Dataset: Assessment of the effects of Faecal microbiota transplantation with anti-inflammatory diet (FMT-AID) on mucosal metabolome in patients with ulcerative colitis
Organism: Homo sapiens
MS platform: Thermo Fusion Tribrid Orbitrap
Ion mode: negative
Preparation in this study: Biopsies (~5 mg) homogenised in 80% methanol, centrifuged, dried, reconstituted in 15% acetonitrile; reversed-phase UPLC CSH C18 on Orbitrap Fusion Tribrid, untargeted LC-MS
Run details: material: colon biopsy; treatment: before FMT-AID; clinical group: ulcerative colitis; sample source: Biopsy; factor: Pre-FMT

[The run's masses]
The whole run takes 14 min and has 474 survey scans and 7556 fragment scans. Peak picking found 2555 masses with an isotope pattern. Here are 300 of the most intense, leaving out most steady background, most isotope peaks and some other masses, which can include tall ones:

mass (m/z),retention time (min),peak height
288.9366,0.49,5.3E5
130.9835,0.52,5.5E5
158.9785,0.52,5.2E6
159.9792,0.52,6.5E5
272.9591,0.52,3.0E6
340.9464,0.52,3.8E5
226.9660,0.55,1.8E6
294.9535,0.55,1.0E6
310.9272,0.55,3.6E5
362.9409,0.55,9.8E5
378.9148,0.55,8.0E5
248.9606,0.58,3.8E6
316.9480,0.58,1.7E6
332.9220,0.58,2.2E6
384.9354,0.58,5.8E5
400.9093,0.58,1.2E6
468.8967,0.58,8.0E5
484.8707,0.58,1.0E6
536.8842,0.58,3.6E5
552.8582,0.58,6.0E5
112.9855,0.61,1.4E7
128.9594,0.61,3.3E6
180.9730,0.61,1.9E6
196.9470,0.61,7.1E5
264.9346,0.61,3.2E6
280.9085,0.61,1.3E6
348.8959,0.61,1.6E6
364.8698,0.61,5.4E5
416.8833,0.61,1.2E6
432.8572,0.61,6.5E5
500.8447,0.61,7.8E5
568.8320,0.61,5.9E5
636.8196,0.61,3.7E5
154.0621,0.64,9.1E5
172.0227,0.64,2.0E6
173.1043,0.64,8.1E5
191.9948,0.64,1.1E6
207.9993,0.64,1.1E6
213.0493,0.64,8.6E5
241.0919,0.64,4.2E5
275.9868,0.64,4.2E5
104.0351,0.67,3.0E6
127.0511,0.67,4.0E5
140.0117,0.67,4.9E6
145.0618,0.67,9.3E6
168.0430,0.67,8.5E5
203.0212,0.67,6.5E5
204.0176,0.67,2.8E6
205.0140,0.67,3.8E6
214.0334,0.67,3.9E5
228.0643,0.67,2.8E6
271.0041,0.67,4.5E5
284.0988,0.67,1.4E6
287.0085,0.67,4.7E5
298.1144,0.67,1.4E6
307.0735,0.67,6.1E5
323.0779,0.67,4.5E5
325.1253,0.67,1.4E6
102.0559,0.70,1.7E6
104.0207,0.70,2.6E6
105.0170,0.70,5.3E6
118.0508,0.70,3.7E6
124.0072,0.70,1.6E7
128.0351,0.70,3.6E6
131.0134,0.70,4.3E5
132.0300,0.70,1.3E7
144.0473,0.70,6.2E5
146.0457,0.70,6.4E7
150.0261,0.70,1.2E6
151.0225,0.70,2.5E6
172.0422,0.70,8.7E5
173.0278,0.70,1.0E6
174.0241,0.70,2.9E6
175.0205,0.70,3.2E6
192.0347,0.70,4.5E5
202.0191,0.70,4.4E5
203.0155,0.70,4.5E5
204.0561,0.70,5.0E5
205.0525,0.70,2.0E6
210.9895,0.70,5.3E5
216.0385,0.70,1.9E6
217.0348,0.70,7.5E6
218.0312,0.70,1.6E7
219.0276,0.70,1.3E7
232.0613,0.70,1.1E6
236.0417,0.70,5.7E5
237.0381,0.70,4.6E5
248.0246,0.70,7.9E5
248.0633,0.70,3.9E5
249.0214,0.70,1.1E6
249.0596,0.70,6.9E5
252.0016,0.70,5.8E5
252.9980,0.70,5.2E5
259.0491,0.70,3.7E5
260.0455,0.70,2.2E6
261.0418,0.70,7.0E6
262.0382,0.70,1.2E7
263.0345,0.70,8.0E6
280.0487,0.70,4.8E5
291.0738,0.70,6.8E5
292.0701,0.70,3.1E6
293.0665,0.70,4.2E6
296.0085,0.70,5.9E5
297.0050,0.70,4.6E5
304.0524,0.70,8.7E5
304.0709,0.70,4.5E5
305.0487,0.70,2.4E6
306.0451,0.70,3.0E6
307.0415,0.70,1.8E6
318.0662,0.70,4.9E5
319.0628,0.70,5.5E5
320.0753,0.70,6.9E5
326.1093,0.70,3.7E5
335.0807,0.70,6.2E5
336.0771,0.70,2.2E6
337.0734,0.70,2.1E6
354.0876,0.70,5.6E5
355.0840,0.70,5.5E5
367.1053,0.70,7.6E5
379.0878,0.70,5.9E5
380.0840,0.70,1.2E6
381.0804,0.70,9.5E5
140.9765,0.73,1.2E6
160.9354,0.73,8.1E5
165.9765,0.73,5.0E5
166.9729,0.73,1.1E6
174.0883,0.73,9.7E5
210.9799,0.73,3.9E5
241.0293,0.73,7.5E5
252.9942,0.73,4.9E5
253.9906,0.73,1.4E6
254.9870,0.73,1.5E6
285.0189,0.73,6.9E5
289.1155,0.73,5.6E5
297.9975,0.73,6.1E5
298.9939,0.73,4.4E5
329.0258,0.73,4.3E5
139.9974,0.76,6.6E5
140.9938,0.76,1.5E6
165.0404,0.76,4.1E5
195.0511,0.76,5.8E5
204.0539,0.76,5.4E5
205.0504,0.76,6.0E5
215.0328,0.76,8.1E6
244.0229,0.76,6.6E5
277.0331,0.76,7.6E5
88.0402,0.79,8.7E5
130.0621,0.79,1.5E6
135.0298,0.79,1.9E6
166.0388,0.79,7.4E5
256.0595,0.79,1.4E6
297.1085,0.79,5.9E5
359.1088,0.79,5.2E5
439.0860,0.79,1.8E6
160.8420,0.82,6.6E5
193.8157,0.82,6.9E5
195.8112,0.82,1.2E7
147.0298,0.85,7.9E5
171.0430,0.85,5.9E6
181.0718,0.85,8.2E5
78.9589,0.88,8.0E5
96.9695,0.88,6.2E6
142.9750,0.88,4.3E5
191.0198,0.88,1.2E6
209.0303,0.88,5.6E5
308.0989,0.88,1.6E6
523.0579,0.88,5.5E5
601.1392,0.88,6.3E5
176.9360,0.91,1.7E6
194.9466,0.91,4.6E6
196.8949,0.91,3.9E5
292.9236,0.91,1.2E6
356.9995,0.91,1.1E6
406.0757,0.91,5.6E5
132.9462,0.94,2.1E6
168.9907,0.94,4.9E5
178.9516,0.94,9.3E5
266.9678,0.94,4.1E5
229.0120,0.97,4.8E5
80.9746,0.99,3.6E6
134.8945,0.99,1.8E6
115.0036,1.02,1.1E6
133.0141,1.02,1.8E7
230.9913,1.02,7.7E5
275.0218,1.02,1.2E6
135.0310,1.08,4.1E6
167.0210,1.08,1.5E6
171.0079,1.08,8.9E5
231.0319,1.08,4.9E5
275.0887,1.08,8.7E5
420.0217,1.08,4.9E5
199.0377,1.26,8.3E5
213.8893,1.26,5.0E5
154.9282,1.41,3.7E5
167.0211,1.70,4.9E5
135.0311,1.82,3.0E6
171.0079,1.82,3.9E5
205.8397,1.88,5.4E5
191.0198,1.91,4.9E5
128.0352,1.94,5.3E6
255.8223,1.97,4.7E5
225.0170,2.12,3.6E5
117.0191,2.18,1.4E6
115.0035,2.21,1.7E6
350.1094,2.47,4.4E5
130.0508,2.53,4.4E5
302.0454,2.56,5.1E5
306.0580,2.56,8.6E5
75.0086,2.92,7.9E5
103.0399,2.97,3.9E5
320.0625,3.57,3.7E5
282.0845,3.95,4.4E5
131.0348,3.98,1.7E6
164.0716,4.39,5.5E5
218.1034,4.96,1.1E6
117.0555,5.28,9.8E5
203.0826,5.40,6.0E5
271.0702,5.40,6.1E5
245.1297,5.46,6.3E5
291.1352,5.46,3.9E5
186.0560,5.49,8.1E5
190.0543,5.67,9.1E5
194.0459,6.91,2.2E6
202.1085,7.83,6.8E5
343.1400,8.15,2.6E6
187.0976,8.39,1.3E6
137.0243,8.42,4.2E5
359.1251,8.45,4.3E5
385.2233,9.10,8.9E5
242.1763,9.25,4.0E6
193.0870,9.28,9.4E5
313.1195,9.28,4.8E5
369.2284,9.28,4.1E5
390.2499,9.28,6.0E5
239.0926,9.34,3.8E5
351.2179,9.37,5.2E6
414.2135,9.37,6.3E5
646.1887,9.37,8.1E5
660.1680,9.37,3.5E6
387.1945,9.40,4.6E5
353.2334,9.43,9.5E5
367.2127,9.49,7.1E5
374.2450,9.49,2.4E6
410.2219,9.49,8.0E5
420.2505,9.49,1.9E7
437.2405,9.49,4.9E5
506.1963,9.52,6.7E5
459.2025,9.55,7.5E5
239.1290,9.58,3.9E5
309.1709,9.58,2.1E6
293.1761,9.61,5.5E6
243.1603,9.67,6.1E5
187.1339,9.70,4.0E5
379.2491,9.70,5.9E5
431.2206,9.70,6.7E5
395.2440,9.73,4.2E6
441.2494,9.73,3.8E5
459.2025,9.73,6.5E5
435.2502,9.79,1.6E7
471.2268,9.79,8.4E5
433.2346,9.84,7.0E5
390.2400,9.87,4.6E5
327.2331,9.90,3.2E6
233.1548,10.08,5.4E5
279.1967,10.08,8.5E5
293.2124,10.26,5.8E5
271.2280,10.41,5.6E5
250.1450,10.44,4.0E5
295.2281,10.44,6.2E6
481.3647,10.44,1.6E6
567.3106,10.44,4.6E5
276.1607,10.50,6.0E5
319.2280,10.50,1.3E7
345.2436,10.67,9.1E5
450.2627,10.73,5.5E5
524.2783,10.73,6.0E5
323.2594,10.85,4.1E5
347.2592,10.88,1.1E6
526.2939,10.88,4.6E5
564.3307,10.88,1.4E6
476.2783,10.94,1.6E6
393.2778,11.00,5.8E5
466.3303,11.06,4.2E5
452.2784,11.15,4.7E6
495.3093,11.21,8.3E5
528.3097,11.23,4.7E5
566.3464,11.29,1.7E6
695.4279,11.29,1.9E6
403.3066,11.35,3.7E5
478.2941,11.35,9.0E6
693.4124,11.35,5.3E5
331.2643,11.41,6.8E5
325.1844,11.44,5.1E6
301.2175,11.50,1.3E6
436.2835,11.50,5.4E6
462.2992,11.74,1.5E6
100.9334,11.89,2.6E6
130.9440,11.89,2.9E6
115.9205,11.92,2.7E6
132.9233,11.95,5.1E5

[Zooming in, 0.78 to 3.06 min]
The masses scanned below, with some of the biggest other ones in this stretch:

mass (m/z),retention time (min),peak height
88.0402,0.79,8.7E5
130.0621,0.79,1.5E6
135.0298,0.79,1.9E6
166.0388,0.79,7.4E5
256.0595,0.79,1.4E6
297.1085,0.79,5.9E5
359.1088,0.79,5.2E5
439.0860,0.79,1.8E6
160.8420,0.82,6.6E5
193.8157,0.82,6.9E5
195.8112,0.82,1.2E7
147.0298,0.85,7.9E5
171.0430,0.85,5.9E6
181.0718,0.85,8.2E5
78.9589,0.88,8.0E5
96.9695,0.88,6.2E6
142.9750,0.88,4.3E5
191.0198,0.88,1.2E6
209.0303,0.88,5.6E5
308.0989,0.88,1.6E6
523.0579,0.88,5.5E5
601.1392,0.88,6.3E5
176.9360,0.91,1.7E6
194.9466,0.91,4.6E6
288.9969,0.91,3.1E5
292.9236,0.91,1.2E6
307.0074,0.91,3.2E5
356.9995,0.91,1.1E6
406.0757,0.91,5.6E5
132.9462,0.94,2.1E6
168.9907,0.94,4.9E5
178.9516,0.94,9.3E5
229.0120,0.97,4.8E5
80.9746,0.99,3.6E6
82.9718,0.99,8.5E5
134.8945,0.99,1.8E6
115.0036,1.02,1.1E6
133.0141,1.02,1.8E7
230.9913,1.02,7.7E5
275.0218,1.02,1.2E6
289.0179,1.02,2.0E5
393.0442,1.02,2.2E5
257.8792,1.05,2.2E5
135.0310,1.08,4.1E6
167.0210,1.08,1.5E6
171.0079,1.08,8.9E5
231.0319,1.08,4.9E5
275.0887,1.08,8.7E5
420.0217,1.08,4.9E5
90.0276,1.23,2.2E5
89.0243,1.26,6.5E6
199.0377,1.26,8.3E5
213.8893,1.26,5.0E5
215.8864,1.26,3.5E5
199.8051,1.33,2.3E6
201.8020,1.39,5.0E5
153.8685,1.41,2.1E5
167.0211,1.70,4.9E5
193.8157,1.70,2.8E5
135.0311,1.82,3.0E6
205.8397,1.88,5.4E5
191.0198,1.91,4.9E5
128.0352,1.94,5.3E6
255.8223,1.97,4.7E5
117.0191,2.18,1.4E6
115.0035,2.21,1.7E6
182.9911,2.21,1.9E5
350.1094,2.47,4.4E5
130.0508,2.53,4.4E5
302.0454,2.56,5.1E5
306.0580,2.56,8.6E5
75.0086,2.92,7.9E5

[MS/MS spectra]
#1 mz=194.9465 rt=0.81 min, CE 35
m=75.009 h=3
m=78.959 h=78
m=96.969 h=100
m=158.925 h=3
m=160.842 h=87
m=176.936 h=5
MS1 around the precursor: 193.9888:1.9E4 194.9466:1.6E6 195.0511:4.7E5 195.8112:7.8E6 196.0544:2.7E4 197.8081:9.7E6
Likely inorganic or metal-containing ion.

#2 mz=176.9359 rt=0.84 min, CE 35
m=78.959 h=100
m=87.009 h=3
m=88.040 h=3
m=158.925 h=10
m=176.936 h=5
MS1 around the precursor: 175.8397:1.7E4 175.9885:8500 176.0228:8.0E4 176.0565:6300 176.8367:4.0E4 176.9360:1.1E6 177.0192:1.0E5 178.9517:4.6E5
Likely inorganic or metal-containing ion.

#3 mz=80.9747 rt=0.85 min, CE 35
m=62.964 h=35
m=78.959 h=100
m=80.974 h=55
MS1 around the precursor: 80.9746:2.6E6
Ion formula H2O3P-; adduct and structure open. Possibly formed in the source.

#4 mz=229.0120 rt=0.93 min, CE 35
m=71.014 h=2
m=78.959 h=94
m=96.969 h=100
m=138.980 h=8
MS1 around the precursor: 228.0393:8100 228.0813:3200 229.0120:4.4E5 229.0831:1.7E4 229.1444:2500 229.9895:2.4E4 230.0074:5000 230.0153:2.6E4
Ion formula C5H10O8P-; adduct and structure open.
Peaks:
- 138.980 C2H4O5P-
- 96.969 H2O4P-
- 78.959 O3P-

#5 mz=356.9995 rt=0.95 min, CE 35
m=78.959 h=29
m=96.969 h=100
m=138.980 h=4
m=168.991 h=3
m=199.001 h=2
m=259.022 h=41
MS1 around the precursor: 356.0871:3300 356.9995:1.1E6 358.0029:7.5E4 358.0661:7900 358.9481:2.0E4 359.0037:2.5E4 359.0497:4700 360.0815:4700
Ion formula C6H15O13P2-; adduct and structure open.
Peaks:
- 259.022 C6H12O9P-
- 96.969 H2O4P-
- 78.959 O3P-

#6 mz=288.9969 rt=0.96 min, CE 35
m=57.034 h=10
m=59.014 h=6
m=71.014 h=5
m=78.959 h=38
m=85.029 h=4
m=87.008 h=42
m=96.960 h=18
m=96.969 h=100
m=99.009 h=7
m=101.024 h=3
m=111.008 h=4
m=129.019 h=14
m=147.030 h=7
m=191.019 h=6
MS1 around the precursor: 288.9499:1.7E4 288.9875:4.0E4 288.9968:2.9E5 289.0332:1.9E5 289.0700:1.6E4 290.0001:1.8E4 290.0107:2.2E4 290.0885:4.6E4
C6H10O11P-; most likely C6H11O11P as [M-H]-. No structure assigned.
Peaks:
- 191.019 C6H7O7-
- 147.030 C5H7O5-
- 129.019 C5H5O4-
- 99.009 C4H3O3-
- 96.969 H2O4P-
- 87.008 C3H3O3-
- 78.959 O3P-
- 71.014 C3H3O2-
- 59.014 C2H3O2-
- 57.034 C3H5O-
Ranked candidates for C6H11O11P [M-H]-:
- O=C(O)C(O)(C(=O)O)C(O)C(O)COP(=O)(O)O (in silico), p=8%
- 2,3,4-trihydroxy-5-phosphonooxyhexanedioic acid, O=C(O)C(O)C(O)C(O)C(OP(=O)(O)O)C(=O)O, p=7%
- 2,3,5-trihydroxy-4-phosphonooxyadipic acid, O=C(O)C(O)C(O)C(OP(=O)(O)O)C(O)C(=O)O, p=5%
- O=C(O)C(=O)C(O)C(O)C(O)C(O)OP(=O)(O)O (in silico), p=3%
- something else, p=77%

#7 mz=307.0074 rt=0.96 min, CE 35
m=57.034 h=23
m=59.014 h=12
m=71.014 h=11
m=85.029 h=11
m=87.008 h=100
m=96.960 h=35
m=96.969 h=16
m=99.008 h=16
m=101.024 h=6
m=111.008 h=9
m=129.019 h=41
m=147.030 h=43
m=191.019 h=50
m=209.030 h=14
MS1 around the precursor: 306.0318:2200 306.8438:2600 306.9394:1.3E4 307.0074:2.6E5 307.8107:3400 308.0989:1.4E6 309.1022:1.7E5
Ion formula C6H12O12P-; adduct and structure open. This ion alone may not settle the call.
Peaks:
- 209.030 C6H9O8-
- 147.030 C5H7O5-
- 129.019 C5H5O4-
- 111.008 C5H3O3-
- 101.024 C4H5O3-
- 99.008 C4H3O3-
- 96.969 H2O4P-
- 87.008 C3H3O3-
- 85.029 C4H5O2-
- 71.014 C3H3O2-
- 59.014 C2H3O2-
- 57.034 C3H5O-

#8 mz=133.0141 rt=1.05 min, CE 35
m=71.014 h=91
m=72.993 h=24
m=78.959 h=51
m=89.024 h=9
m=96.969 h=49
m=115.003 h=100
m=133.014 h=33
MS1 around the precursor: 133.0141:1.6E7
Ion formula C4H5O5-; adduct and structure open.
Peaks:
- 133.014 C4H5O5- precursor
- 115.003 C4H3O4-
- 89.024 C3H5O3-
- 72.993 C2HO3-
- 71.014 C3H3O2-

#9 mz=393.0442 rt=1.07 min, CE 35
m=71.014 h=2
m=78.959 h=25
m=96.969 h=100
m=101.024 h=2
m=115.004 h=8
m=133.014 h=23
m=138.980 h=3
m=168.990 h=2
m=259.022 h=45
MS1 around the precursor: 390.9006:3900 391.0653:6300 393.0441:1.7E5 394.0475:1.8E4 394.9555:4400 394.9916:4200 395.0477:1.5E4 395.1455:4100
Ion formula C10H18O14P-; adduct and structure open. Class: Organooxygen compounds.
Peaks:
- 259.022 C6H12O9P-
- 133.014 C4H5O5-
- 115.004 C4H3O4-
- 96.969 H2O4P-
- 78.959 O3P-

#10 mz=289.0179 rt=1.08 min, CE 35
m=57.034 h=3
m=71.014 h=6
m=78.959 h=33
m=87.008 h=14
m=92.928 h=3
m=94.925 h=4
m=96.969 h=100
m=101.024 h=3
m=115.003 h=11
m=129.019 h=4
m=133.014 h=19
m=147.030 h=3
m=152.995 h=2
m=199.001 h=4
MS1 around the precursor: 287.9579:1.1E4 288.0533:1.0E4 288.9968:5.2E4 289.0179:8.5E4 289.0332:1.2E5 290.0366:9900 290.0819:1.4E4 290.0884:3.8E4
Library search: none. Tentative formulas, best first: C6H15N2O5P2S- 0.28. The spectrum may be mixed.

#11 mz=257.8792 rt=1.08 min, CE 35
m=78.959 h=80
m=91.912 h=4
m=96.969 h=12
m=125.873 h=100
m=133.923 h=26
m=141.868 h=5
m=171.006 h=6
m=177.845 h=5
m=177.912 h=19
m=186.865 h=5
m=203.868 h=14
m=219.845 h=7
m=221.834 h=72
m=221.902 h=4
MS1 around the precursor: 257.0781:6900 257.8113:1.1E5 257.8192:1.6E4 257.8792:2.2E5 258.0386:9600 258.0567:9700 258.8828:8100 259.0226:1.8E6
Likely inorganic or metal-containing ion.

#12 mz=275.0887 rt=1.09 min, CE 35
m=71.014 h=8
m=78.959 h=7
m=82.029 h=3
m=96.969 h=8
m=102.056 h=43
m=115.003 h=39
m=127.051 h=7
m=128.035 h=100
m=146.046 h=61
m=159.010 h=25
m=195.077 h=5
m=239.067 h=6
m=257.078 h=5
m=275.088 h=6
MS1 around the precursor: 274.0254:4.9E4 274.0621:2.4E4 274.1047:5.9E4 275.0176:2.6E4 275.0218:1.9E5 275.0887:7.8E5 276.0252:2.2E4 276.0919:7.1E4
Ion formula C10H15N2O7-; adduct and structure open. Class: Carboxylic acids and derivatives.
Peaks:
- 275.088 C10H15N2O7- precursor
- 257.078 C10H13N2O6-
- 239.067 C10H11N2O5-
- 195.077 C9H11N2O3-
- 146.046 C5H8NO4-
- 128.035 C5H6NO3-
- 127.051 C5H7N2O2-
- 115.003 C4H3O4-
- 102.056 C4H8NO2-
- 71.014 C3H3O2-

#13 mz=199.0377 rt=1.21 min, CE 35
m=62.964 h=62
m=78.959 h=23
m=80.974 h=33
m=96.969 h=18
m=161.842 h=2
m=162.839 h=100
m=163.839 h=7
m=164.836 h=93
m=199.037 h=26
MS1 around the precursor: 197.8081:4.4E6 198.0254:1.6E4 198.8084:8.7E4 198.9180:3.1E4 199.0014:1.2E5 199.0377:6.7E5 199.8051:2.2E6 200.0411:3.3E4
C5H12O6P-; most likely C5H13O6P as [M-H]-. No structure assigned. Some main peaks are unassigned, so the spectrum may be mixed.

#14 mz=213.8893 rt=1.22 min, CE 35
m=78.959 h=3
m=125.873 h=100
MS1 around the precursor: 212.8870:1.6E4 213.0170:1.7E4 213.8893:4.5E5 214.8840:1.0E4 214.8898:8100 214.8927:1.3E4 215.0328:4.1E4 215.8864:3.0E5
Likely inorganic or metal-containing ion.

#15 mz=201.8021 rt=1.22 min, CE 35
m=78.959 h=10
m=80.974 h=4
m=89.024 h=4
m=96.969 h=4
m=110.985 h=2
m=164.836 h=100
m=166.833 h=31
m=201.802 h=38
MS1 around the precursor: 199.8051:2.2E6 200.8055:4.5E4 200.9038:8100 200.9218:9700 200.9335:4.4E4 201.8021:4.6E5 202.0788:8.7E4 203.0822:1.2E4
Likely inorganic or metal-containing ion.

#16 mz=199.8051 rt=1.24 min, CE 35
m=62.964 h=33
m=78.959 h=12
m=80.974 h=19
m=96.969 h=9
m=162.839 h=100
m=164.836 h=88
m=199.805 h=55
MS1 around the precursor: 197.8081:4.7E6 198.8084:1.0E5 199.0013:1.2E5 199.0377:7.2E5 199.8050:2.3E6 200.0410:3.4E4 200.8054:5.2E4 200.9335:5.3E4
Likely inorganic or metal-containing ion.

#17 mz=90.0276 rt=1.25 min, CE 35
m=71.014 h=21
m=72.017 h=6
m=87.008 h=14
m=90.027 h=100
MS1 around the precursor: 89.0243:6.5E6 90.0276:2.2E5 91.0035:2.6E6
[M-H]- of C3H6O3; best candidate, uncertain: Lactic acid, CC(O)C(=O)O. The selected precursor is its M+1 isotope peak.

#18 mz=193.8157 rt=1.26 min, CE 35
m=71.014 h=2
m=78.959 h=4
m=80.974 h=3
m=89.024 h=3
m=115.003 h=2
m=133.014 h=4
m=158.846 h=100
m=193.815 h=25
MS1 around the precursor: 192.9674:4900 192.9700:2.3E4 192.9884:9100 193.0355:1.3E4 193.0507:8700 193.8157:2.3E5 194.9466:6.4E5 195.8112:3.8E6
Likely inorganic or metal-containing ion. A better scan would help confirm this.

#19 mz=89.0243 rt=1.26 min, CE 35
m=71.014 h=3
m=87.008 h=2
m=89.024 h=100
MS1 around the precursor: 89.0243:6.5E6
[M-H]- of C3H6O3, probably Lactic acid, CC(O)C(=O)O. A better scan would help confirm this.
Peaks:
- 89.024 C3H5O3- precursor
- 71.014 C3H3O2-
Ranked candidates for C3H6O3 [M-H]-:
- Lactic acid, CC(O)C(=O)O, p=78%
- Dihydroxyacetone, O=C(CO)CO, p=5%
- something else, p=17%

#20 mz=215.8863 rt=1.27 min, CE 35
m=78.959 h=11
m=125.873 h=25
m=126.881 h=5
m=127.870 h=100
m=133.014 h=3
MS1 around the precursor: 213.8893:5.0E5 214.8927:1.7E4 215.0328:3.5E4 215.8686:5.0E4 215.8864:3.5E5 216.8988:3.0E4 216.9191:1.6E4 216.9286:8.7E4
Likely inorganic or metal-containing ion.

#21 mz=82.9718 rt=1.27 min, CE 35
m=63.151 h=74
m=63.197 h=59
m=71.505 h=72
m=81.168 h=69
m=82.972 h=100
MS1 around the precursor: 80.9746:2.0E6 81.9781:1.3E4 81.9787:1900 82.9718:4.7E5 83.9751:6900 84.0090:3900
Likely inorganic or metal-containing ion. A better scan would help confirm this.

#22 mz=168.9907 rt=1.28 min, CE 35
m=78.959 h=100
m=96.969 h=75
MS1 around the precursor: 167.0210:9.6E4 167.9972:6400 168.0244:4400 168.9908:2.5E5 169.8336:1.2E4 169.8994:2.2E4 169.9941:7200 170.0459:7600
[M-H]- of C3H7O6P; best candidate, uncertain: Glyceraldehyde 3-phosphate, O=CC(O)COP(=O)(O)O.
Peaks:
- 96.969 H2O4P-
- 78.959 O3P-
Ranked candidates for C3H7O6P [M-H]-:
- Glyceraldehyde 3-phosphate, O=CC(O)COP(=O)(O)O, p=61%
- something else, p=39%

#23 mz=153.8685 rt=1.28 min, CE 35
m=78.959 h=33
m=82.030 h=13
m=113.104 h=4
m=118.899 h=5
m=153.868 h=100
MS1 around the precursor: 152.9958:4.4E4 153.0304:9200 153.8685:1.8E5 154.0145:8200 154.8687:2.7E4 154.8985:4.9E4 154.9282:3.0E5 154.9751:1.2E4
Likely inorganic or metal-containing ion. A better scan would help confirm this.

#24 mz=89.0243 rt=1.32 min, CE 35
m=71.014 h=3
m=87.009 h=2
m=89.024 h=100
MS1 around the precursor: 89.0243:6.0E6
C3H5O3-; most likely C3H6O3 as [M-H]-. No structure assigned. Class: Organooxygen compounds. A better scan would help confirm this.
Peaks:
- 89.024 C3H5O3- precursor
- 71.014 C3H3O2-
Ranked candidates for C3H6O3 [M-H]-:
- Dihydroxyacetone, O=C(CO)CO, p=29%
- Lactic acid, CC(O)C(=O)O, p=11%
- something else, p=60%

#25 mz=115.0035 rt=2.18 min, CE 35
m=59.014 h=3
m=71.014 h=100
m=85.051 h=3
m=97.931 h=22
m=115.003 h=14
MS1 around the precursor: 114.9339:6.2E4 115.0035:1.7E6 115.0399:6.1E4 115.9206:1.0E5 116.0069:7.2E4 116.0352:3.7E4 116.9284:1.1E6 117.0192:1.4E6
Ion formula C4H3O4-; adduct and structure open.
Peaks:
- 115.003 C4H3O4- precursor
- 71.014 C3H3O2-

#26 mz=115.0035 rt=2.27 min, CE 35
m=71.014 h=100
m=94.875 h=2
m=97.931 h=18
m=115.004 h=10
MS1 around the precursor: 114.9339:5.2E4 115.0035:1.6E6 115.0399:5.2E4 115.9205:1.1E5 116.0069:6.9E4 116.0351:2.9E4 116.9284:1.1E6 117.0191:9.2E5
Tentative composition C4H3O4-.
Peaks:
- 115.004 C4H3O4- precursor
- 71.014 C3H3O2-

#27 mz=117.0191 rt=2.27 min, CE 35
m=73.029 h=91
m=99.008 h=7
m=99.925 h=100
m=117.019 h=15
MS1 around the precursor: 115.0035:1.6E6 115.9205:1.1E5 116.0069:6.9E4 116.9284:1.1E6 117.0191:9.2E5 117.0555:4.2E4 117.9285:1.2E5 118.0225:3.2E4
Ion formula C4H5O4-; adduct and structure open. The spectrum may be mixed.

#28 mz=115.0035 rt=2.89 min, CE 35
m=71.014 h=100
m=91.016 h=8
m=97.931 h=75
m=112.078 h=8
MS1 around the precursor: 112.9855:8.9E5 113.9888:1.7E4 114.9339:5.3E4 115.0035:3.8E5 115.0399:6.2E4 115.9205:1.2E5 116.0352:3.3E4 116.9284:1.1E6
Ion formula C4H3O4-; adduct and structure open.
Peaks:
- 71.014 C3H3O2-

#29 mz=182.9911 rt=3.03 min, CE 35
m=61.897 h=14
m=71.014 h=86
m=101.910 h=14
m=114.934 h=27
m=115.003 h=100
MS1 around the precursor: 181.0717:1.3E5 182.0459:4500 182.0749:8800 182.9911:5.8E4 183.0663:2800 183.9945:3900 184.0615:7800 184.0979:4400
[M-H+HCOONa]- of C4H4O4; best candidate, uncertain: Fumaric acid, O=C(O)C=CC(=O)O. This ion alone may not settle the call.
Peaks:
- 115.003 C4H3O4-
- 71.014 C3H3O2-

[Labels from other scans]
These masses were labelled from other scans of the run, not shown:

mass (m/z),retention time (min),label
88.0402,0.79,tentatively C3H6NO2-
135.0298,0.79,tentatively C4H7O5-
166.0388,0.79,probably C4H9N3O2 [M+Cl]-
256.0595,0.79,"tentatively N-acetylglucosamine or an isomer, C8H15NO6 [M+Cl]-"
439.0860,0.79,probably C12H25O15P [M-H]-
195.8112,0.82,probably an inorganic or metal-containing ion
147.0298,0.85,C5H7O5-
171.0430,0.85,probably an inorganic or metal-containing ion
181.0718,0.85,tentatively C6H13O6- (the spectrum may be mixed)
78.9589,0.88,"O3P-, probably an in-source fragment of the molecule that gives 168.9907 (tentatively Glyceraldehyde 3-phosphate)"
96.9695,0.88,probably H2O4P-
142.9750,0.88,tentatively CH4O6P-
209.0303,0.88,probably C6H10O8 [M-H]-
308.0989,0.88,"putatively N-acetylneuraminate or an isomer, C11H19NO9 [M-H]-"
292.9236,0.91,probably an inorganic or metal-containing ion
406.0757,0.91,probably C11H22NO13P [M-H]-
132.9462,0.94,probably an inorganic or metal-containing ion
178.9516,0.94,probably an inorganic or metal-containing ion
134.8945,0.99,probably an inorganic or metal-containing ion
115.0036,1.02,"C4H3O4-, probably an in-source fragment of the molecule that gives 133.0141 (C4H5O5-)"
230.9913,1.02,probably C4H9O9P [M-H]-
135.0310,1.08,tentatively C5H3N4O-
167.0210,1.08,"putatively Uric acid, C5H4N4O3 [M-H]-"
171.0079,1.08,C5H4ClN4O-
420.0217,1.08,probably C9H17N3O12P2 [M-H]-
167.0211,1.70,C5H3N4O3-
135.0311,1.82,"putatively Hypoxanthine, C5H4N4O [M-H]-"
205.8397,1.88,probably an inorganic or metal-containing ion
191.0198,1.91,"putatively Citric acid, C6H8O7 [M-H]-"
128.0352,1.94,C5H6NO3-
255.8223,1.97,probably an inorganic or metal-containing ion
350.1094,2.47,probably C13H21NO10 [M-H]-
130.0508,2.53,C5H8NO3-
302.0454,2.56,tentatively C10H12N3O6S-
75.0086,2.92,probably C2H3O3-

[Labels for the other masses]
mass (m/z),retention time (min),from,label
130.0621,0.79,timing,probably [M-H]- of the molecule that gives 166.0388 (C4H9N3O2)
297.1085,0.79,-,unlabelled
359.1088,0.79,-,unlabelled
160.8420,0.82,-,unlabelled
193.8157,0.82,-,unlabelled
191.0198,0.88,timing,probably [M-H-H2O]- of the molecule that gives 209.0303 (C6H10O8)
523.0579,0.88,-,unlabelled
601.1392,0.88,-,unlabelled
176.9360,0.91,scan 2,probably an inorganic or metal-containing ion
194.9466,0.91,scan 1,probably an inorganic or metal-containing ion
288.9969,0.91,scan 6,probably C6H11O11P [M-H]-
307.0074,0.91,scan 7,probably C6H12O12P-
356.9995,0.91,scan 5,C6H15O13P2-
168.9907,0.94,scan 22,"tentatively Glyceraldehyde 3-phosphate, C3H7O6P [M-H]-"
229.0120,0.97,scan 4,C5H10O8P-
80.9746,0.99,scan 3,probably H2O3P-
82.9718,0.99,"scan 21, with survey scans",probably an isotope peak of 80.9746
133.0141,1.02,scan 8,C4H5O5-
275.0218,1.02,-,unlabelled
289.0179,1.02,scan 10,unlabelled
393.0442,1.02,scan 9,C10H18O14P-
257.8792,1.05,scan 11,probably an inorganic or metal-containing ion
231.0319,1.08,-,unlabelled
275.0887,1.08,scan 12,C10H15N2O7-
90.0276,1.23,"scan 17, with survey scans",probably an isotope peak of 89.0243
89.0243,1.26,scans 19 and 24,"likely Lactic acid, C3H6O3 [M-H]-"
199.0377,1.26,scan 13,probably C5H13O6P [M-H]- (the spectrum may be mixed)
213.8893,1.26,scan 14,probably an inorganic or metal-containing ion
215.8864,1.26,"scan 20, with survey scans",probably an isotope peak of 213.8893
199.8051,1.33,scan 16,probably an inorganic or metal-containing ion
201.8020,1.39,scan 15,probably an inorganic or metal-containing ion
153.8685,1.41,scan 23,probably an inorganic or metal-containing ion
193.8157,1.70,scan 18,probably an inorganic or metal-containing ion
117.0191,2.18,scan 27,probably C4H5O4- (the spectrum may be mixed)
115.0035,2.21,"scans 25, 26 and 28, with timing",probably [M-H]- of the molecule that gives 182.9911 (tentatively Fumaric acid)
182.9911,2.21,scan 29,"tentatively Fumaric acid, C4H4O4 [M-H+HCOONa]-"
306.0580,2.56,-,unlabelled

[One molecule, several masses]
- At 0.79 min, 2 masses probably come from one molecule, C4H9N3O2: 166.0388 [M+Cl]- and 130.0621 [M-H]-.
- At 0.88 min, 2 masses probably come from one molecule, C6H10O8: 209.0303 [M-H]- and 191.0198 [M-H-H2O]-.
- At 0.94 min, 2 masses probably come from one molecule, tentatively Glyceraldehyde 3-phosphate (C3H7O6P): 168.9907 [M-H]- and 78.9589 fragment.
- At 2.21 min, 2 masses probably come from one molecule, tentatively Fumaric acid (C4H4O4): 182.9911 [M-H+HCOONa]- and 115.0035 [M-H]-.